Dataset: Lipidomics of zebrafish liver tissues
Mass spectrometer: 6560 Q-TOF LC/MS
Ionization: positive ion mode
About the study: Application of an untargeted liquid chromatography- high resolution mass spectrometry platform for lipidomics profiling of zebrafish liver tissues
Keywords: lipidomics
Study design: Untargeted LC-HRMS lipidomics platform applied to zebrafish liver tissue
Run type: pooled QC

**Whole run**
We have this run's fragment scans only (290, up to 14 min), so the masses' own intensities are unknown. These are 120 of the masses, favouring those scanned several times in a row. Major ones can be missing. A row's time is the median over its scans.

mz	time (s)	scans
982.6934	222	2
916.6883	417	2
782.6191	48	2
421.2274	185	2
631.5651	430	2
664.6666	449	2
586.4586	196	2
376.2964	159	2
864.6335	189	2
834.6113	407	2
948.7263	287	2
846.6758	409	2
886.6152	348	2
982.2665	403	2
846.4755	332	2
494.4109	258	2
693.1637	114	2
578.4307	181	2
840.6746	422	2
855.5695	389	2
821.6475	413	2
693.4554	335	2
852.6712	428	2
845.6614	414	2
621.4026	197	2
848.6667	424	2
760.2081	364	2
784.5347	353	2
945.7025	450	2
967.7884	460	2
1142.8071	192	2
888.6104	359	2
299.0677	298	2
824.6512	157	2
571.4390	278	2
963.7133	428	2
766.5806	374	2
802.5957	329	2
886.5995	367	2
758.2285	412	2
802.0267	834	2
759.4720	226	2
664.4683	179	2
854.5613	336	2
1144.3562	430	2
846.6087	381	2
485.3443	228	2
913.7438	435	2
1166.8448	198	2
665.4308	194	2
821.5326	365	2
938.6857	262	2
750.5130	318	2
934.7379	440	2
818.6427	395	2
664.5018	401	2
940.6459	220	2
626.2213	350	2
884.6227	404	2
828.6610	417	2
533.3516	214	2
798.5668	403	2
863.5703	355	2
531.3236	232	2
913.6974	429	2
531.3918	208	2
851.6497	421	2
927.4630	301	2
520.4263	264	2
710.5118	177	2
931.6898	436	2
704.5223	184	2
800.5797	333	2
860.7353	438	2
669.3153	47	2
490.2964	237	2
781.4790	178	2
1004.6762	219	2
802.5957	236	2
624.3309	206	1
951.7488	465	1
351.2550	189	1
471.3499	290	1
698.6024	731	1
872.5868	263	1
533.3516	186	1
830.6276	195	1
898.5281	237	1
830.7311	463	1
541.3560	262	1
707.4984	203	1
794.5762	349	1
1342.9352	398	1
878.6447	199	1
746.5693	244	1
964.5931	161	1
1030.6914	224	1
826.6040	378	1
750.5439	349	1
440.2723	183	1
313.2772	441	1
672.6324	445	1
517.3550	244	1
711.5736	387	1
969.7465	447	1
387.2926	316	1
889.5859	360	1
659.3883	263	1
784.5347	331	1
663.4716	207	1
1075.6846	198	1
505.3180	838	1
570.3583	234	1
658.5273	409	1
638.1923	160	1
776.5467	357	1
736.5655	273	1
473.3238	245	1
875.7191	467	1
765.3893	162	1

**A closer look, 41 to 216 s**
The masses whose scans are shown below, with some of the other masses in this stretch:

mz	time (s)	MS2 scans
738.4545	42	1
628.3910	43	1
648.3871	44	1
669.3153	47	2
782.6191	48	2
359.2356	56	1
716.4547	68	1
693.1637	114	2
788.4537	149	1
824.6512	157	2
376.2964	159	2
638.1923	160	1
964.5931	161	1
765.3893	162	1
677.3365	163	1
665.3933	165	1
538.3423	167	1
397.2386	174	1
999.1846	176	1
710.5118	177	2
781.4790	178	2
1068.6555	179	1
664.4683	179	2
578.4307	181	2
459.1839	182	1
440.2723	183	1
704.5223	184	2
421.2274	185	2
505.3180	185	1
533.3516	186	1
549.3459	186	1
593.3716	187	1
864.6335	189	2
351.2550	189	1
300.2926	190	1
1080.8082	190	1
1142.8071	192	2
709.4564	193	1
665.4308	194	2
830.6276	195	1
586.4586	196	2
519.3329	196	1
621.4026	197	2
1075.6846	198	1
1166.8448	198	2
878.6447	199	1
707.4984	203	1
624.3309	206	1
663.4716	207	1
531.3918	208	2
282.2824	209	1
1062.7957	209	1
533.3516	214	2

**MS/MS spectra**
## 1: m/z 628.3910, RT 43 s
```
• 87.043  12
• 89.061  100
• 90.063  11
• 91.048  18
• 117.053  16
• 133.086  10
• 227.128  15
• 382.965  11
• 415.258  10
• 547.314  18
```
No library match. No formula scored well. Low-mass fragments fit 89.061 C4H9O2+, 87.043 C4H7O2+. Often a marker: 89.061 (polyethylene glycol unit); isomers are possible.

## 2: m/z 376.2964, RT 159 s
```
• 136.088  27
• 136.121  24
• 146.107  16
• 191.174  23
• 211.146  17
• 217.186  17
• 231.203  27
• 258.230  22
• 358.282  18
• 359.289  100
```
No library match. No formula scored well. Precursor loses H2O to 358.282.

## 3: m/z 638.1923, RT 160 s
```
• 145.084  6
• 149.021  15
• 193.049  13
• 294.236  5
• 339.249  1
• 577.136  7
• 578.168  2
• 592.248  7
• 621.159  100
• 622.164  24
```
C32H32NO13+; most likely C32H28O13 as [M+NH4]+. No structure assigned. (p = 0.72).
Assigned peaks:
- 621.159: C32H29O13+ loss of NH3
- 577.136: C30H25O12+ loss of C2H7NO
- 193.049: C10H9O4+
Structure candidates for C32H28O13 [M+NH4]+, most likely first:
- O=C1OCCOCCOC(=O)c2ccc(cc2)C(=O)OCCOC(=O)c2ccc(cc2)C(=O)OCCOC(=O)c2ccc1cc2 (49%)
- other (51%)

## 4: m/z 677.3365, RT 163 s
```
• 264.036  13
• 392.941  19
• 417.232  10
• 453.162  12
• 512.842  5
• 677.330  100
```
Tentative composition C34H54KO11+. Another ion of the same compound would help confirm this.

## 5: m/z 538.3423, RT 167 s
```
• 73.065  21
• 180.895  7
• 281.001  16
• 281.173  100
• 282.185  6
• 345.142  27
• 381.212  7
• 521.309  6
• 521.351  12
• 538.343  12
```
Composition C29H48NO8+; not identified further. (p = 0.92). Likely class: Benzene and substituted derivatives. A better scan would help confirm this.
Assigned peaks:
- 538.343: C29H48NO8+ precursor
- 521.309: C29H45O8+ loss of NH3
- 345.142: C15H23NO8+•
- 282.185: C19H24NO+
- 281.173: C16H25O4+
- 73.065: C4H9O+

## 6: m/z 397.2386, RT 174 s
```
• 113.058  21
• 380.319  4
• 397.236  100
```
Tentative composition C20H38KO5+. Another ion of the same compound would help confirm this.

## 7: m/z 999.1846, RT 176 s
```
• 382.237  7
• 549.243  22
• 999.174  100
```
Tentative composition C50H40KO20+. Another ion of the same compound would help confirm this.

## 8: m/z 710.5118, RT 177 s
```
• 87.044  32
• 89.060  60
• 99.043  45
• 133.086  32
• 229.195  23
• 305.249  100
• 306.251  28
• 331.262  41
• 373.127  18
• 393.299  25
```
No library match. No formula scored well. Low-mass fragments fit 89.060 C4H9O2+, 87.044 C4H7O2+. Often a marker: 89.060 (polyethylene glycol unit); isomers are possible.

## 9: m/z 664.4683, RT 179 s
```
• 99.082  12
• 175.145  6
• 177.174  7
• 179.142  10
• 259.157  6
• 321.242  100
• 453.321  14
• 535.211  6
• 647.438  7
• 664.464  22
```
C34H66NO11+; most likely C34H62O11 as [M+NH4]+. No structure assigned. A better scan would help confirm this. (p = 0.73).
Assigned peaks:
- 664.464: C34H66NO11+ precursor
- 647.438: C34H63O11+ loss of NH3
- 321.242: C20H33O3+
- 179.142: C12H19O+
Structure candidates for C34H62O11 [M+NH4]+, most likely first:
- CCCCCCCCc1ccc(OCCOCCOCCOCCOCCOCCOCCOCCOCCOCCO)cc1 (21%)
- Oxtoxynol-10, CC(C)(C)CC(C)(C)c1ccc(OCCOCCOCCOCCOCCOCCOCCOCCOCCOCCO)cc1 (5%)
- CC(C)CCCCCc1ccc(OCCOCCOCCOCCOCCOCCOCCOCCOCCOCCO)cc1 (3%)
- other (71%)

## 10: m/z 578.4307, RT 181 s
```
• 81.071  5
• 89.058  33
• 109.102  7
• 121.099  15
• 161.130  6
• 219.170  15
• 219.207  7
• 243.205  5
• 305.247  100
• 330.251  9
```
Tentative composition C28H61NNaO9+. Another ion of the same compound would help confirm this. (p = 0.59).
Assigned peaks:
- 305.247: C20H33O2+
- 109.102: C8H13+
- 81.071: C6H9+

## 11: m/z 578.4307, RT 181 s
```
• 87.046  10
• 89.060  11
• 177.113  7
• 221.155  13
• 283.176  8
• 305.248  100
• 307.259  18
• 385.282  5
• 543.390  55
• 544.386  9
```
Tentative composition C28H61NNaO9+. Another ion of the same compound would help confirm this. (p = 0.55).
Assigned peaks:
- 305.248: C20H33O2+
- 283.176: C12H27O7+
- 221.155: C14H21O2+
- 89.060: C4H9O2+

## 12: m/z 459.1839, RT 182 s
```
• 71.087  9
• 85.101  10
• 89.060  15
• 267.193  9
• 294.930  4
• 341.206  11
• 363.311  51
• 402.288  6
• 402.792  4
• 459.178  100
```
Tentative composition C18H37KNaO7S+. Another ion of the same compound would help confirm this.

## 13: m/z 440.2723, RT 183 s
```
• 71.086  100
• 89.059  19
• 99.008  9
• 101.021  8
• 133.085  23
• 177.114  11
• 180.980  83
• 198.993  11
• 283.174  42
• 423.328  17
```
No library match. No formula scored well. Low-mass fragments fit 99.008 C4H3O3+, 89.059 C4H9O2+, 71.086 C5H11+. Often a marker: 89.059 (polyethylene glycol unit); isomers are possible.

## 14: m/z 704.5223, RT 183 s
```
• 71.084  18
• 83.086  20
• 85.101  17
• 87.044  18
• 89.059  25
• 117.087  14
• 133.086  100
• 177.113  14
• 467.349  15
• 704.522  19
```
C34H74NO13+; most likely C34H70O13 as [M+NH4]+. No structure assigned. (p = 0.79).
Assigned peaks:
- 704.522: C34H74NO13+ precursor
- 177.113: C8H17O4+
- 133.086: C6H13O3+
- 89.059: C4H9O2+
- 87.044: C4H7O2+
- 85.101: C6H13+
- 83.086: C6H11+
Structure candidates for C34H70O13 [M+NH4]+, most likely first:
- CCCCCCCCCCOCCOCCOCCOCCOCCOCCOCCOCCOCCOCCOCCOCCO (46%)
- other (54%)

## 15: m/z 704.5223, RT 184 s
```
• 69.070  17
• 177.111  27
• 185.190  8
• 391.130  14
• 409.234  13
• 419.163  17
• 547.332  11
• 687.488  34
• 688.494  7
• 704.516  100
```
C34H74NO13+; most likely C34H70O13 as [M+NH4]+. No structure assigned. A better scan would help confirm this. (p = 0.73).
Assigned peaks:
- 704.516: C34H74NO13+ precursor
- 687.488: C34H71O13+ loss of NH3
- 547.332: C24H51O13+
- 185.190: C12H25O+
- 177.111: C8H17O4+
- 69.070: C5H9+
Structure candidates for C34H70O13 [M+NH4]+, most likely first:
- CCCCCCCCCCOCCOCCOCCOCCOCCOCCOCCOCCOCCOCCOCCOCCO (33%)
- other (67%)

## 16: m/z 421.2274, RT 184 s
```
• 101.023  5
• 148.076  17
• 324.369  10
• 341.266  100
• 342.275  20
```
Tentatively 2-[2-(2-dodecoxyethoxy)ethoxy]ethyl hydrogen sulfate, CCCCCCCCCCCCOCCOCCOCCOS(=O)(=O)O or a related isomer (C18H38O7S, [M+Na]+). A better scan would help confirm this. (p = 0.68).
Assigned peaks:
- 341.266: C18H38NaO4+ loss of SO3
- 101.023: C4H5O3+

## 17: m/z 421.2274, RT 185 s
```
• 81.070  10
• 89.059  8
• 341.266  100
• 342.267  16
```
Likely 2-[2-(2-dodecoxyethoxy)ethoxy]ethyl hydrogen sulfate, CCCCCCCCCCCCOCCOCCOCCOS(=O)(=O)O or a close isomer (C18H38O7S, [M+Na]+). (p = 0.72).
Assigned peaks:
- 341.266: C18H38NaO4+ loss of SO3
- 89.059: C4H9O2+
- 81.070: C6H9+

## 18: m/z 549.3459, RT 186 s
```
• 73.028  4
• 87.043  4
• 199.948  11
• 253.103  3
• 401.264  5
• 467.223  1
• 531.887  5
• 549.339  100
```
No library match. No formula scored well. Low-mass fragments fit 87.043 C4H7O2+, 73.028 C3H5O2+.

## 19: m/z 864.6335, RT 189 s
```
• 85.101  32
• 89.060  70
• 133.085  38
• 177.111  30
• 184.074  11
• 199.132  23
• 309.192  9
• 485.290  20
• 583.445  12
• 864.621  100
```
Likely CCCCCCCCCCCCOCCOCCOCCOCCOCCOCCOCCOCCOCCOCCOCCOCCOCCOCCOCCO or a close isomer (C42H86O16, [M+NH4]+). (p = 0.72).
Assigned peaks:
- 864.621: C42H90NO16+ precursor
- 309.192: C14H29O7+
- 199.132: C11H19O3+
- 177.111: C8H17O4+
- 89.060: C4H9O2+
- 85.101: C6H13+

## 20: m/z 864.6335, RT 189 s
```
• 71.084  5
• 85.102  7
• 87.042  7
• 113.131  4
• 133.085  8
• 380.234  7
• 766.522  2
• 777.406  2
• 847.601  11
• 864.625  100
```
Tentatively CCCCCCCCCCCCOCCOCCOCCOCCOCCOCCOCCOCCOCCOCCOCCOCCOCCOCCOCCO or a related isomer (C42H86O16, [M+NH4]+). A better scan would help confirm this. (p = 0.66).
Assigned peaks:
- 864.625: C42H90NO16+ precursor
- 847.601: C42H87O16+ loss of NH3
- 113.131: C8H17+
- 85.102: C6H13+

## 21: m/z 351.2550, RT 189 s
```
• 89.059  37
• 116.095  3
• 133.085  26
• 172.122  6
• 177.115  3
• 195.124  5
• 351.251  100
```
C19H36NaO4+; most likely C19H36O4 as [M+Na]+. No structure assigned. (p = 0.72)

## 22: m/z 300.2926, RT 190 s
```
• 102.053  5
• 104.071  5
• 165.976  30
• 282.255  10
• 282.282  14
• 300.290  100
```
C18H38NO2+; most likely C18H37NO2 as [M+H]+. No structure assigned.

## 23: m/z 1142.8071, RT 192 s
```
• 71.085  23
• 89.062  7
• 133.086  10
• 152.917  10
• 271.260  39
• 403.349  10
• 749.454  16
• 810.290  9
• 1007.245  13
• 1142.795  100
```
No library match. No formula scored well. Low-mass fragments fit 133.086 C6H13O3+, 71.085 C5H11+. Often a marker: 133.086 (polyethylene glycol unit); isomers are possible.

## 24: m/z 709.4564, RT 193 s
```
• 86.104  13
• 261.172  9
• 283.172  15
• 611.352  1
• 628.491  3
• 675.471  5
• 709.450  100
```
Tentative composition C34H70KO12+. Another ion of the same compound would help confirm this.

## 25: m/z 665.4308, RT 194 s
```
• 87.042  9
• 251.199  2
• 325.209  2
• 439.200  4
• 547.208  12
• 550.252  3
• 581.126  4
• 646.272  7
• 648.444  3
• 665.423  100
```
Tentative composition C32H66KO11+. Another ion of the same compound would help confirm this.

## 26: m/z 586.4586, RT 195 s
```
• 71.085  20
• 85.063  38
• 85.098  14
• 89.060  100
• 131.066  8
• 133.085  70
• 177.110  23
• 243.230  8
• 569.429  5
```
Tentatively CCCCCCCCCCCOCCOCCOCCOCCOCCOCCOCCOCCOCCO or a related isomer (C29H60O10, [M+NH4]+). (p = 0.51).
Assigned peaks:
- 569.429: C29H61O10+ loss of NH3
- 243.230: C15H31O2+
- 133.085: C6H13O3+
- 89.060: C4H9O2+
- 71.085: C5H11+

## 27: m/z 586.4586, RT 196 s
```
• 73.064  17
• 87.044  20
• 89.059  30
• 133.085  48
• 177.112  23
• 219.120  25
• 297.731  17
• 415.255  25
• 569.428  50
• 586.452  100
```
C29H64NO10+; most likely C29H60O10 as [M+NH4]+. No structure assigned. A better scan would help confirm this. (p = 0.83).
Assigned peaks:
- 586.452: C29H64NO10+ precursor
- 569.428: C29H61O10+ loss of NH3
- 415.255: C18H39O10+
- 177.112: C8H17O4+
- 133.085: C6H13O3+
- 89.059: C4H9O2+
- 87.044: C4H7O2+
- 73.064: C4H9O+
Structure candidates for C29H60O10 [M+NH4]+, most likely first:
- CCCCCCCCCCCOCCOCCOCCOCCOCCOCCOCCOCCOCCO (44%)
- CCCCCCOCCOCCOCCOCCOCCOCCOCCOCCOCCOCCCCC (3%)
- other (53%)

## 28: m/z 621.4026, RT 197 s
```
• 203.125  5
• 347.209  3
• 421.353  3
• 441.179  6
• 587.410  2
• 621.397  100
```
Tentative composition C30H62KO10+. Another ion of the same compound would help confirm this.

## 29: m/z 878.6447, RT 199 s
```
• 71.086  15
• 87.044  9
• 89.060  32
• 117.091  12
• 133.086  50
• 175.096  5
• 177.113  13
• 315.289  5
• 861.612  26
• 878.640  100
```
Tentative composition C43H92NO16+. A better scan would help confirm this. (p = 0.72).
Assigned peaks:
- 878.640: C43H92NO16+ precursor
- 861.612: C43H89O16+ loss of NH3
- 315.289: C19H39O3+
- 175.096: C8H15O4+
- 133.086: C6H13O3+
- 117.091: C6H13O2+
- 89.060: C4H9O2+
- 87.044: C4H7O2+
- 71.086: C5H11+
Structure candidates for C43H88O16 [M+NH4]+, most likely first:
- CCCCCCCCCCCCCOCCOCCOCCOCCOCCOCCOCCOCCOCCOCCOCCOCCOCCOCCOCCO (35%)
- other (65%)

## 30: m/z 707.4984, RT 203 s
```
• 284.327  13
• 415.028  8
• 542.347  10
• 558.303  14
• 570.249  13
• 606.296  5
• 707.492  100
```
Tentative composition C35H72NaO12+. Another ion of the same compound would help confirm this.

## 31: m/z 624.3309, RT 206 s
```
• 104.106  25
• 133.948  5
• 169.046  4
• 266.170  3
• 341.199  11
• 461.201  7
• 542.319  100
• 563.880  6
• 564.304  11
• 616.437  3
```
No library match. No formula scored well. Precursor loses C2H4O2 to 564.304. Low-mass fragments fit 104.106 C5H14NO+. Often a marker: 104.106 (choline); isomers are possible.

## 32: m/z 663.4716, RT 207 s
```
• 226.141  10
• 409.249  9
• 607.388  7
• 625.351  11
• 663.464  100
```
Tentative composition C33H68NaO11+. Another ion of the same compound would help confirm this.

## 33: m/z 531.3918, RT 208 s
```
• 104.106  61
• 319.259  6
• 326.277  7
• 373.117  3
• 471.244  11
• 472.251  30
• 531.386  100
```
Composition C27H56NaO8+; not identified further. Another ion of the same compound would help confirm this. Some main peaks are unassigned, so the spectrum may be mixed.

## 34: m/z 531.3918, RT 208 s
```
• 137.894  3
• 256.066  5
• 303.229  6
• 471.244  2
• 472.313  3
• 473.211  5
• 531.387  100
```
Composition C27H56NaO8+; not identified further. Another ion of the same compound would help confirm this.

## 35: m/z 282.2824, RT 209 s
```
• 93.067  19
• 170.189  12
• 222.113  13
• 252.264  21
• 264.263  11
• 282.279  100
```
Composition C18H36NO+; not identified further.

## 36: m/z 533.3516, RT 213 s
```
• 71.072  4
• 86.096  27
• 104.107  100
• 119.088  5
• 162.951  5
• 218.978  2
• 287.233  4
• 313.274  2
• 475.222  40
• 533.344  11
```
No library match. No formula scored well. Low-mass fragments fit 104.107 C5H14NO+, 86.096 C5H12N+. Often a marker: 104.107 (choline), 86.096 (leucine or isoleucine immonium); isomers are possible.

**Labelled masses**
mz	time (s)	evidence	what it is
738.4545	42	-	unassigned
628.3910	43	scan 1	unassigned
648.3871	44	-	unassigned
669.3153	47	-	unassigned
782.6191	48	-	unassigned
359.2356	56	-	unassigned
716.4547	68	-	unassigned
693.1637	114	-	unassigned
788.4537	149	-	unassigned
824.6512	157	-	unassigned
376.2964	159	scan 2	unassigned
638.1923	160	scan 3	probably C32H28O13 [M+NH4]+
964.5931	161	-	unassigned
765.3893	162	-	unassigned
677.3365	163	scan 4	tentatively C34H54KO11+
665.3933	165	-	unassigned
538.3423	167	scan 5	probably C29H48NO8+
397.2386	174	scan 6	tentatively C20H38KO5+
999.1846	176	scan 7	tentatively C50H40KO20+
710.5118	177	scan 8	unassigned
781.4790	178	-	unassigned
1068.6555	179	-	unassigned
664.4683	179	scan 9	probably C34H62O11 [M+NH4]+
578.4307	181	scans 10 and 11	tentatively C28H61NNaO9+
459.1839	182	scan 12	tentatively C18H37KNaO7S+
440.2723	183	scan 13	unassigned
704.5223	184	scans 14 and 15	probably C34H70O13 [M+NH4]+
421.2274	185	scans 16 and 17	likely 2-[2-(2-dodecoxyethoxy)ethoxy]ethyl hydrogen sulfate or an isomer, C18H38O7S [M+Na]+, usually a lab contaminant
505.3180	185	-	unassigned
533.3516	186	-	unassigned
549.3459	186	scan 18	unassigned
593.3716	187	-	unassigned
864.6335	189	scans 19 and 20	likely CCCCCCCCCCCCOCCOCCOCCOCCOCCOCCOCCOCCOCCOCCOCCOCCOCCOCCOCCO or an isomer, C42H86O16 [M+NH4]+, usually a lab contaminant
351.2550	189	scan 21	probably C19H36O4 [M+Na]+
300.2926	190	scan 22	probably C18H37NO2 [M+H]+
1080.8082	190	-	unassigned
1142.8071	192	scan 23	unassigned
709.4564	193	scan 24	tentatively C34H70KO12+
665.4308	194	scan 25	tentatively C32H66KO11+
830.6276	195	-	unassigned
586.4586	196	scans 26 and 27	tentatively CCCCCCCCCCCOCCOCCOCCOCCOCCOCCOCCOCCOCCO or an isomer, C29H60O10 [M+NH4]+, usually a lab contaminant
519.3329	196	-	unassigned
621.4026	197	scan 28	tentatively C30H62KO10+
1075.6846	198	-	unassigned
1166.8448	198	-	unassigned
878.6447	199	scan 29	tentatively C43H92NO16+
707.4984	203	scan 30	tentatively C35H72NaO12+
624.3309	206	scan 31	unassigned
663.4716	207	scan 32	tentatively C33H68NaO11+
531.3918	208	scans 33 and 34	probably C27H56NaO8+ (the spectrum may be mixed)
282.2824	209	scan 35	probably C18H36NO+
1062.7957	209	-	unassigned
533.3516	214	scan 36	unassigned